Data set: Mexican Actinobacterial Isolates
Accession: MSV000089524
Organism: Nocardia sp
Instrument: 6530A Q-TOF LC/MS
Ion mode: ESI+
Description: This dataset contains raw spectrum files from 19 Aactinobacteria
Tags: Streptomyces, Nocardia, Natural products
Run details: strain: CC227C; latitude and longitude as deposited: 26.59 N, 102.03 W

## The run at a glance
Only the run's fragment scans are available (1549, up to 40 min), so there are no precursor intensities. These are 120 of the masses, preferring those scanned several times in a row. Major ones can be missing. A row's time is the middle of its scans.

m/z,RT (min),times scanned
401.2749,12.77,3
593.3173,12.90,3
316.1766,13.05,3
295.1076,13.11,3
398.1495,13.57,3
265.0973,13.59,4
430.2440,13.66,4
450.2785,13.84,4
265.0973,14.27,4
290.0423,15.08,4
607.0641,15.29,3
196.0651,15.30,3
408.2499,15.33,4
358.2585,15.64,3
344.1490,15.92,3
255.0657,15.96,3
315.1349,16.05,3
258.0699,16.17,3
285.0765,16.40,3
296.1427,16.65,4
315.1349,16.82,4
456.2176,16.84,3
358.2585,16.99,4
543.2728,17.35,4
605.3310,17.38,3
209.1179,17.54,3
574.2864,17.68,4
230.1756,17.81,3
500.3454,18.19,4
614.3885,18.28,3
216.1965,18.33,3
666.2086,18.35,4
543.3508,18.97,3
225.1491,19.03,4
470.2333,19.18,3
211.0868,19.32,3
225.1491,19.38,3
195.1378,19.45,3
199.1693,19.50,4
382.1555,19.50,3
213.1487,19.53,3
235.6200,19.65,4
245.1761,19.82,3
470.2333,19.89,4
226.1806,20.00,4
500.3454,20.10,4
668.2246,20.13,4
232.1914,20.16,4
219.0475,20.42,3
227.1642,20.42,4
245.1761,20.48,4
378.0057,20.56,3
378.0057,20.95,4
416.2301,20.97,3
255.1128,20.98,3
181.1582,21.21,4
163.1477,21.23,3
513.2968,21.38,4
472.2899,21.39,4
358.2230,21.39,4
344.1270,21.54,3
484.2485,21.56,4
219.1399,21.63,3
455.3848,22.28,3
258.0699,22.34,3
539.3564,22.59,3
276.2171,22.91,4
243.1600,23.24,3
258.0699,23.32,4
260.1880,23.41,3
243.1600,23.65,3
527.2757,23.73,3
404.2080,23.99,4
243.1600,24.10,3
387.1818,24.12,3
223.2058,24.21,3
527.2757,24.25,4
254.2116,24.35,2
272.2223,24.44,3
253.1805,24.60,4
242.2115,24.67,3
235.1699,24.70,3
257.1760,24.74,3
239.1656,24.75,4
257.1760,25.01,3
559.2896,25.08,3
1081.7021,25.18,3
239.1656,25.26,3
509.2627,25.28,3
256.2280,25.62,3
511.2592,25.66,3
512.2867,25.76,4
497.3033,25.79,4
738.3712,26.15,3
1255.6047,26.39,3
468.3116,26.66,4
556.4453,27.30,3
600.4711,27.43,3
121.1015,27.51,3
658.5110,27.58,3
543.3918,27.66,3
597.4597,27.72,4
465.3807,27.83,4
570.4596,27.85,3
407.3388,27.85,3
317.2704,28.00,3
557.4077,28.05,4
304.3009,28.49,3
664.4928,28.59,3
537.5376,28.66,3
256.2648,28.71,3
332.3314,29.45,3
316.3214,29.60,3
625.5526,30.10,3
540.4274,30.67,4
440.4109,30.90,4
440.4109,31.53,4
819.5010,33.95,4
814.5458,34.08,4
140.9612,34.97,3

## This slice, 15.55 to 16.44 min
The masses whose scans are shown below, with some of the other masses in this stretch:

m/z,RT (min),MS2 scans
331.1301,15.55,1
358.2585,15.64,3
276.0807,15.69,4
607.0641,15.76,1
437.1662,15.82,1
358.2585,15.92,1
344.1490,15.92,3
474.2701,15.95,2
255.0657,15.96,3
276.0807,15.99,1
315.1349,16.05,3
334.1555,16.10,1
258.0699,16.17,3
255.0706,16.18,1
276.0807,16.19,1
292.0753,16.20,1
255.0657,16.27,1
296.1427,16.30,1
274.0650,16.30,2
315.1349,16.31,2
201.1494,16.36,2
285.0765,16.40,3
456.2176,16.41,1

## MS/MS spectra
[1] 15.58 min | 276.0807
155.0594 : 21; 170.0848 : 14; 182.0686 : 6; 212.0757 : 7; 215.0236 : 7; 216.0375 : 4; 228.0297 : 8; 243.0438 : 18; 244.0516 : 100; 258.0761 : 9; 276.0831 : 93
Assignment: Likely Collismycin A, COc1cc(-c2ccccn2)nc(C=NO)c1SC (C13H13N3O2S, [M+H]+).
Candidates for C13H13N3O2S [M+H]+, with the chance of each:
Collismycin A, COc1cc(-c2ccccn2)nc(C=NO)c1SC (0.83)
something else (0.17)
Peak assignments:
m/z 155.0594 C10H7N2+
m/z 244.0516 C12H10N3OS+ (loss of CH4O)

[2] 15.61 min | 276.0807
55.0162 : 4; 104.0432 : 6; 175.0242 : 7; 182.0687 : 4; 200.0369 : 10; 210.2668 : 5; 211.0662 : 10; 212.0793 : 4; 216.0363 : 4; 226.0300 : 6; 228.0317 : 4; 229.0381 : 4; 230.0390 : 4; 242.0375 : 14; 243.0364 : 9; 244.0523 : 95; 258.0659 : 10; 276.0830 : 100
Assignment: Likely Collismycin A, COc1cc(-c2ccccn2)nc(C=NO)c1SC (C13H13N3O2S, [M+H]+).
Candidates for C13H13N3O2S [M+H]+, with the chance of each:
Collismycin A, COc1cc(-c2ccccn2)nc(C=NO)c1SC (0.83)
something else (0.17)
Peak assignments:
m/z 212.0793 C12H10N3O+ (loss of CH4OS)
m/z 230.0390 C11H8N3OS+ (loss of C2H6O)
m/z 242.0375 C12H8N3OS+
m/z 244.0523 C12H10N3OS+ (loss of CH4O)

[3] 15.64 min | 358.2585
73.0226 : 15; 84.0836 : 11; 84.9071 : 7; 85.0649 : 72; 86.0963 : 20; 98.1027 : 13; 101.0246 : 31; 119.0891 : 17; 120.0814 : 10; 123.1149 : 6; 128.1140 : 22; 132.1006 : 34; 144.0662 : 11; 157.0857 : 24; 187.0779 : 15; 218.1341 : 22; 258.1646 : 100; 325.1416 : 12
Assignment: Ion formula C19H36NO5+; adduct and structure open. A better scan would help confirm this.

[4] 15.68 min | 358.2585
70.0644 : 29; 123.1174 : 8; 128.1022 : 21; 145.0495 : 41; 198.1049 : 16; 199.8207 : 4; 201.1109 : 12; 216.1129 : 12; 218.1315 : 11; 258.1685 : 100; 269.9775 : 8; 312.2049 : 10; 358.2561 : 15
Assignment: Ion formula probably C19H36NO5+.
Candidates for C19H35NO5 [M+H]+, with the chance of each:
CCC(CC)(C(=O)OC)C(=O)OCCN1C(C)(C)CC(O)CC1(C)C (0.35)
something else (0.65)
Peak assignments:
m/z 70.0644 C4H8N+
m/z 123.1174 C9H15+
m/z 145.0495 C6H9O4+
m/z 201.1109 C10H17O4+
m/z 258.1685 C13H24NO4+
m/z 358.2561 C19H36NO5+ (precursor)

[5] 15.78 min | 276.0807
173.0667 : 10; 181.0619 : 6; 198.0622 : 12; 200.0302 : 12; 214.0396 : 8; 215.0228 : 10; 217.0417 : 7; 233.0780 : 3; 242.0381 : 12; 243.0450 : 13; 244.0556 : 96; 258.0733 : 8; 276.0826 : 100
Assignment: [M+H]+ of C13H13N3O2S; best candidate, uncertain: Collismycin A, COc1cc(-c2ccccn2)nc(C=NO)c1SC. Class: Pyridines and derivatives. A better scan would help confirm this.
Candidates for C13H13N3O2S [M+H]+, with the chance of each:
Collismycin A, COc1cc(-c2ccccn2)nc(C=NO)c1SC (0.65)
something else (0.35)
Peak assignments:
m/z 217.0417 C11H9N2OS+ (loss of C2H5NO)
m/z 242.0381 C12H8N3OS+
m/z 244.0556 C12H10N3OS+ (loss of CH4O)
m/z 276.0826 C13H14N3O2S+ (precursor)

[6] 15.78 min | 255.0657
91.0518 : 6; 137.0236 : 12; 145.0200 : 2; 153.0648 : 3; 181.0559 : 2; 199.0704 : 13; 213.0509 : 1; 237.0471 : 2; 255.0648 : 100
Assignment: Likely formula C15H10O4 ([M+H]+, ion C15H11O4+).

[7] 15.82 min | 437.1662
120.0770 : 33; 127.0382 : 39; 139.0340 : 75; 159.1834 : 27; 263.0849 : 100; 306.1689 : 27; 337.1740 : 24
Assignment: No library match. Formula candidates: C19H25N4O8+, score 0.10. Fragments with one fitting formula: 159.1834 C9H23N2+.

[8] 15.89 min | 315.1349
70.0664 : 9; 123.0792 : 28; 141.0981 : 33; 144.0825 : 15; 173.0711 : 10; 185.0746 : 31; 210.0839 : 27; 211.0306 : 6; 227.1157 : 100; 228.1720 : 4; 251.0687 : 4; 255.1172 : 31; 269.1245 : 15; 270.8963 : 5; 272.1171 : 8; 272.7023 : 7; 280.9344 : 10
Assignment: Ion formula probably C17H19N2O4+. Some main peaks are unassigned, so the spectrum may be mixed.

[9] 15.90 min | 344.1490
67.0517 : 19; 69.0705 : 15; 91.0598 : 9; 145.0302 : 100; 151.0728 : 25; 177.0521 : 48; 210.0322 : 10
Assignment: Ion formula C19H22NO5+; adduct and structure open. A better scan would help confirm this. Some main peaks are unassigned, so the spectrum may be mixed.

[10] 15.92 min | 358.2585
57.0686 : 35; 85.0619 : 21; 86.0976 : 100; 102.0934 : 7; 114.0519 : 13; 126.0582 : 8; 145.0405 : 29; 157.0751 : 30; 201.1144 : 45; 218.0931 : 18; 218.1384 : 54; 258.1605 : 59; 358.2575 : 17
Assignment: Ion formula probably C19H36NO5+. A better scan would help confirm this.
Peak assignments:
m/z 57.0686 C4H9+
m/z 86.0976 C5H12N+
m/z 218.1384 C10H20NO4+
m/z 358.2575 C19H36NO5+ (precursor)

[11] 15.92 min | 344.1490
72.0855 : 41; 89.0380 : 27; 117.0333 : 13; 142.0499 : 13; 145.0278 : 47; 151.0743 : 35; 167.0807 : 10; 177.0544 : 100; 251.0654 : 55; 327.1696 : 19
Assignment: [M+H]+ of C19H21NO5; best candidate, uncertain: n-feruloyl-3-methoxytyramine, COc1cc(C=CC(=O)NCCc2ccc(O)c(OC)c2)ccc1O. Class: Cinnamic acids and derivatives.
Candidates for C19H21NO5 [M+H]+, with the chance of each:
n-feruloyl-3-methoxytyramine, COc1cc(C=CC(=O)NCCc2ccc(O)c(OC)c2)ccc1O (0.61)
COc1cc(C=CC(=O)NCC(OC)c2ccc(O)cc2)ccc1O (0.07)
COc1ccc(C=CC(=O)NCCc2ccc(O)c(OC)c2)cc1O (0.07)
Feruloyl O-methyldopamine, COc1ccc(CCNC(=O)C=Cc2ccc(O)c(OC)c2)cc1O (0.06)
COc1cc(C=CC(=O)NCCc2ccc(O)c(CO)c2)ccc1O (0.04)
something else (0.15)
Peak assignments:
m/z 89.0380 C7H5+
m/z 117.0333 C8H5O+
m/z 142.0499 C6H8NO3+
m/z 145.0278 C9H5O2+
m/z 151.0743 C9H11O2+
m/z 177.0544 C10H9O3+

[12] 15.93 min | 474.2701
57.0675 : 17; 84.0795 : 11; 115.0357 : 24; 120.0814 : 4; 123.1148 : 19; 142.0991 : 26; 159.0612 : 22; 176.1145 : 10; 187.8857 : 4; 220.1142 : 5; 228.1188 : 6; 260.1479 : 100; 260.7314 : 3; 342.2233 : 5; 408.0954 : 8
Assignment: Likely formula C23H39NO9 ([M+H]+, ion C23H40NO9+).
Candidates for C23H39NO9 [M+H]+, with the chance of each:
COC(=O)CCC(=O)OCCOCCN1C(C)(C)CC(OC(=O)CCC(=O)OC)CC1(C)C (in silico) (0.22)
something else (0.78)
Peak assignments:
m/z 84.0795 C5H10N+
m/z 123.1148 C9H15+
m/z 220.1142 C16H14N+
m/z 260.1479 C12H22NO5+
m/z 342.2233 C18H32NO5+

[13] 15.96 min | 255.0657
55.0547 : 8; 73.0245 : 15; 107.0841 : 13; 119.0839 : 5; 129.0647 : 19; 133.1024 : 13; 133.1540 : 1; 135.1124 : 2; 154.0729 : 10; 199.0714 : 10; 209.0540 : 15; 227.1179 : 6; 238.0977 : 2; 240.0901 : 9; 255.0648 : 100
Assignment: Ion formula probably C15H11O4+. A better scan would help confirm this.

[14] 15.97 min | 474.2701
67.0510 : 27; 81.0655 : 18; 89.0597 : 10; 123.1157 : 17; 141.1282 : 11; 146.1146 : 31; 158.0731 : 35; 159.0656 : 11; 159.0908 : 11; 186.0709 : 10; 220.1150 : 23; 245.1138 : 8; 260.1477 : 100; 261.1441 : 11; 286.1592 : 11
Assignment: Likely formula C23H39NO9 ([M+H]+, ion C23H40NO9+). A better scan would help confirm this.
Candidates for C23H39NO9 [M+H]+, with the chance of each:
COC(=O)CCC(=O)OCCOCCN1C(C)(C)CC(OC(=O)CCC(=O)OC)CC1(C)C (in silico) (0.18)
something else (0.82)
Peak assignments:
m/z 89.0597 C4H9O2+
m/z 123.1157 C9H15+
m/z 141.1282 C9H17O+
m/z 159.0656 C7H11O4+
m/z 220.1150 C9H18NO5+
m/z 245.1138 C15H17O3+
m/z 260.1477 C12H22NO5+

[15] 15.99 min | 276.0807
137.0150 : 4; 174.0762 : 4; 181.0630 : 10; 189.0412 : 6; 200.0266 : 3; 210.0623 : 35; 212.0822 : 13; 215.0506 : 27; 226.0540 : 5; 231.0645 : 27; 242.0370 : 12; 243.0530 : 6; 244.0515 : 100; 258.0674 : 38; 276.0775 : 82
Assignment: [M+H]+ of C13H13N3O2S; best candidate, uncertain: Collismycin A, COc1cc(-c2ccccn2)nc(C=NO)c1SC.
Candidates for C13H13N3O2S [M+H]+, with the chance of each:
Collismycin A, COc1cc(-c2ccccn2)nc(C=NO)c1SC (0.66)
something else (0.34)
Peak assignments:
m/z 137.0150 C6H5N2S+
m/z 212.0822 C12H10N3O+ (loss of CH4OS)
m/z 242.0370 C12H8N3OS+
m/z 244.0515 C12H10N3OS+ (loss of CH4O)
m/z 258.0674 C13H12N3OS+ (loss of H2O)
m/z 276.0775 C13H14N3O2S+ (precursor)

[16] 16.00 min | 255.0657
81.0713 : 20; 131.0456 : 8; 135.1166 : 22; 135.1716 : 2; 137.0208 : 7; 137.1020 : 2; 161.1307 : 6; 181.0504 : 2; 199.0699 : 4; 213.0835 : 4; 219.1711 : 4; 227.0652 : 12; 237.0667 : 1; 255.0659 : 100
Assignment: Ion formula probably C15H11O4+.

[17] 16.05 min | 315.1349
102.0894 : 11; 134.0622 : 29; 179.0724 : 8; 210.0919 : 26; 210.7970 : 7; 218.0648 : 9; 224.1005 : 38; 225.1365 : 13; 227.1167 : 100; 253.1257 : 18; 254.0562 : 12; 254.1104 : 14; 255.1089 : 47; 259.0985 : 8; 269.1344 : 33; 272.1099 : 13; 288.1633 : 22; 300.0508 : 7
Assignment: Ion formula probably C17H19N2O4+. Some main peaks are unassigned, so the spectrum may be mixed.

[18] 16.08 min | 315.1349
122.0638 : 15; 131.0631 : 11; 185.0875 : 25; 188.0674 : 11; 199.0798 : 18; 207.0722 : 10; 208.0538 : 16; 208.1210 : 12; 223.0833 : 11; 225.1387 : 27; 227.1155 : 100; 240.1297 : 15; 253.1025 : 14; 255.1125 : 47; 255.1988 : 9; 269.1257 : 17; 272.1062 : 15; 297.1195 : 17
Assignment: Likely formula C17H18N2O4 ([M+H]+, ion C17H19N2O4+).
Peak assignments:
m/z 225.1387 C15H17N2+ (loss of C2H2O4)
m/z 227.1155 C14H15N2O+ (loss of C3H4O3)
m/z 255.1125 C15H15N2O2+ (loss of C2H4O2)
m/z 269.1257 C16H17N2O2+ (loss of CH2O2)
m/z 297.1195 C17H17N2O3+ (loss of H2O)

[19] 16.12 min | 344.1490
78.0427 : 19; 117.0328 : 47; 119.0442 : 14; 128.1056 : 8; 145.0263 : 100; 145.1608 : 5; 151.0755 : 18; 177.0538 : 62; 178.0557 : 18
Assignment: Formula C19H21NO5, ion [M+H]+. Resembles n-feruloyl-3-methoxytyramine (COc1cc(C=CC(O)=NCCc2ccc(O)c(OC)c2)ccc1O) but not peak for peak; possibly an isomer.
Peak assignments:
m/z 117.0328 C8H5O+
m/z 145.0263 C9H5O2+
m/z 151.0755 C9H11O2+
m/z 177.0538 C10H9O3+

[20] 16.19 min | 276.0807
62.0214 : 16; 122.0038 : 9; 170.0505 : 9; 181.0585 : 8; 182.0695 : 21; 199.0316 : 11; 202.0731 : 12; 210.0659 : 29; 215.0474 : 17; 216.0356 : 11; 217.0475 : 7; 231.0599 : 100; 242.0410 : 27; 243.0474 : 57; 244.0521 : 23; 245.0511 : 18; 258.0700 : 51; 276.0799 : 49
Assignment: Tentatively Collismycin A, COc1cc(-c2ccccn2)nc(C=NO)c1SC or a related isomer (C13H13N3O2S, [M+H]+).
Candidates for C13H13N3O2S [M+H]+, with the chance of each:
Collismycin A, COc1cc(-c2ccccn2)nc(C=NO)c1SC (0.36)
something else (0.64)
Peak assignments:
m/z 122.0038 C6H4NS+
m/z 182.0695 C11H8N3+ (loss of C2H6O2S)
m/z 199.0316 C11H7N2S+ (loss of C2H7NO2)
m/z 210.0659 C12H8N3O+
m/z 231.0599 C12H11N2OS+ (loss of CH3NO)
m/z 258.0700 C13H12N3OS+ (loss of H2O)
m/z 276.0799 C13H14N3O2S+ (precursor)

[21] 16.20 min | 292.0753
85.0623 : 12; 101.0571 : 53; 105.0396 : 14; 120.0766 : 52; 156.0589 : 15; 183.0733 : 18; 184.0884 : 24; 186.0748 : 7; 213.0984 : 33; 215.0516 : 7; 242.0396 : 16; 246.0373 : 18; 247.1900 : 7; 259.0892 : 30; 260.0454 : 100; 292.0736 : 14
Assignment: [M+H]+ of C13H13N3O3S; best candidate, uncertain: Pyrisulfoxin A, COc1cc(-c2ccccn2)nc(C=NO)c1[S+](C)[O-]. A better scan would help confirm this.
Candidates for C13H13N3O3S [M+H]+, with the chance of each:
Pyrisulfoxin A, COc1cc(-c2ccccn2)nc(C=NO)c1[S+](C)[O-] (0.59)
COSc1c(OC)cc(-c2ccccn2)nc1C=NO (0.04)
something else (0.37)
Peak assignments:
m/z 156.0589 C6H10N3S+
m/z 242.0396 C12H8N3OS+
m/z 260.0454 C12H10N3O2S+ (loss of CH4O)
m/z 292.0736 C13H14N3O3S+ (precursor)

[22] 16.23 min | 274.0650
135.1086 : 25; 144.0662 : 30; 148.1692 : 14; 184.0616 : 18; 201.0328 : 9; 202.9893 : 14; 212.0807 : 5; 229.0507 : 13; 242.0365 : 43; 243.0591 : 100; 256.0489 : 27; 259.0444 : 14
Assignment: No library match. Formula candidates: C13H12N3O2S+, score 0.64. If right, neutral C13H11N3O2S, [M+H]+. If C13H12N3O2S+: assigned product ions: 242.0365 C12H8N3OS+, 212.0807 C12H10N3O+. Neutral losses: CH4O to 242.0365.

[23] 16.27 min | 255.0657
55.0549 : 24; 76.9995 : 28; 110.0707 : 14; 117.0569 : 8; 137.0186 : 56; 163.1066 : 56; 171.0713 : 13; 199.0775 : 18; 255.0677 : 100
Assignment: Ion formula probably C15H11O4+. Some main peaks are unassigned, so the spectrum may be mixed.

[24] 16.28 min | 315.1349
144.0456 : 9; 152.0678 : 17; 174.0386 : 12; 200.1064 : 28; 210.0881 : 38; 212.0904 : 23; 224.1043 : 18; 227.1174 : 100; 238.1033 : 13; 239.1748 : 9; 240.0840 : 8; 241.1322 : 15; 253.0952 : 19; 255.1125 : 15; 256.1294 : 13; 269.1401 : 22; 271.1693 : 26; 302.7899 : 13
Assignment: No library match. Formula: undetermined. Neutral losses: C2H4O2 to 255.1125, C2H2O3 to 241.1322.

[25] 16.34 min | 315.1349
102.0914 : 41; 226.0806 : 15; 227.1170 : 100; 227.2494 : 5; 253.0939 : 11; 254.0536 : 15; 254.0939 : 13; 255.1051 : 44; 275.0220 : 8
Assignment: Ion formula probably C17H19N2O4+. This spectrum alone may not be enough to confirm it.
Peak assignments:
m/z 102.0914 C5H12NO+
m/z 227.1170 C14H15N2O+ (loss of C3H4O3)
m/z 253.0939 C15H13N2O2+ (loss of C2H6O2)

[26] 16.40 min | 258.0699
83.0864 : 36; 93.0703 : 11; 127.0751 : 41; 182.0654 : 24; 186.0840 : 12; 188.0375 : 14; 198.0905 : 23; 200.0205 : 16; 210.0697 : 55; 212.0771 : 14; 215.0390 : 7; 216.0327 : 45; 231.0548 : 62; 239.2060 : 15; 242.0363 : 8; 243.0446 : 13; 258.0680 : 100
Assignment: Ion formula probably C13H12N3OS+. This ion alone may not settle the call.

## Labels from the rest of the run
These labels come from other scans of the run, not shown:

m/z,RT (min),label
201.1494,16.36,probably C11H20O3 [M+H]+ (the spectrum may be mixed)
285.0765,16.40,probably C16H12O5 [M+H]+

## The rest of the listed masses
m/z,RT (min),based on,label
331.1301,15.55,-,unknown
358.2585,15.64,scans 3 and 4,probably C19H36NO5+
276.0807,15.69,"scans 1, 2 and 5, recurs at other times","likely Collismycin A, C13H13N3O2S [M+H]+ (perhaps background, or a peak's tail)"
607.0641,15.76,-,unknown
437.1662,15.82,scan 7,unknown
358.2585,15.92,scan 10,tentatively C19H36NO5+
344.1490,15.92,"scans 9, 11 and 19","tentatively n-feruloyl-3-methoxytyramine, C19H21NO5 [M+H]+"
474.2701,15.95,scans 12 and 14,probably C23H39NO9 [M+H]+
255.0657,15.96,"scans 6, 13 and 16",probably C15H10O4 [M+H]+
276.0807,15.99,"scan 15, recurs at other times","tentatively Collismycin A, C13H13N3O2S [M+H]+ (perhaps background, or a peak's tail)"
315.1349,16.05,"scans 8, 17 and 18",probably C17H18N2O4 [M+H]+
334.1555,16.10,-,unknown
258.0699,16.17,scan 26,tentatively C13H12N3OS+
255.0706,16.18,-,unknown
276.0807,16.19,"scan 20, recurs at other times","tentatively Collismycin A or an isomer, C13H13N3O2S [M+H]+ (perhaps background, or a peak's tail)"
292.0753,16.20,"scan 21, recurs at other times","tentatively Pyrisulfoxin A, C13H13N3O3S [M+H]+ (perhaps background, or a peak's tail)"
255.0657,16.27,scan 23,tentatively C15H11O4+ (the spectrum may be mixed)
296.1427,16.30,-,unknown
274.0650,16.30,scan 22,unknown
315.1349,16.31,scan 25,tentatively C17H19N2O4+
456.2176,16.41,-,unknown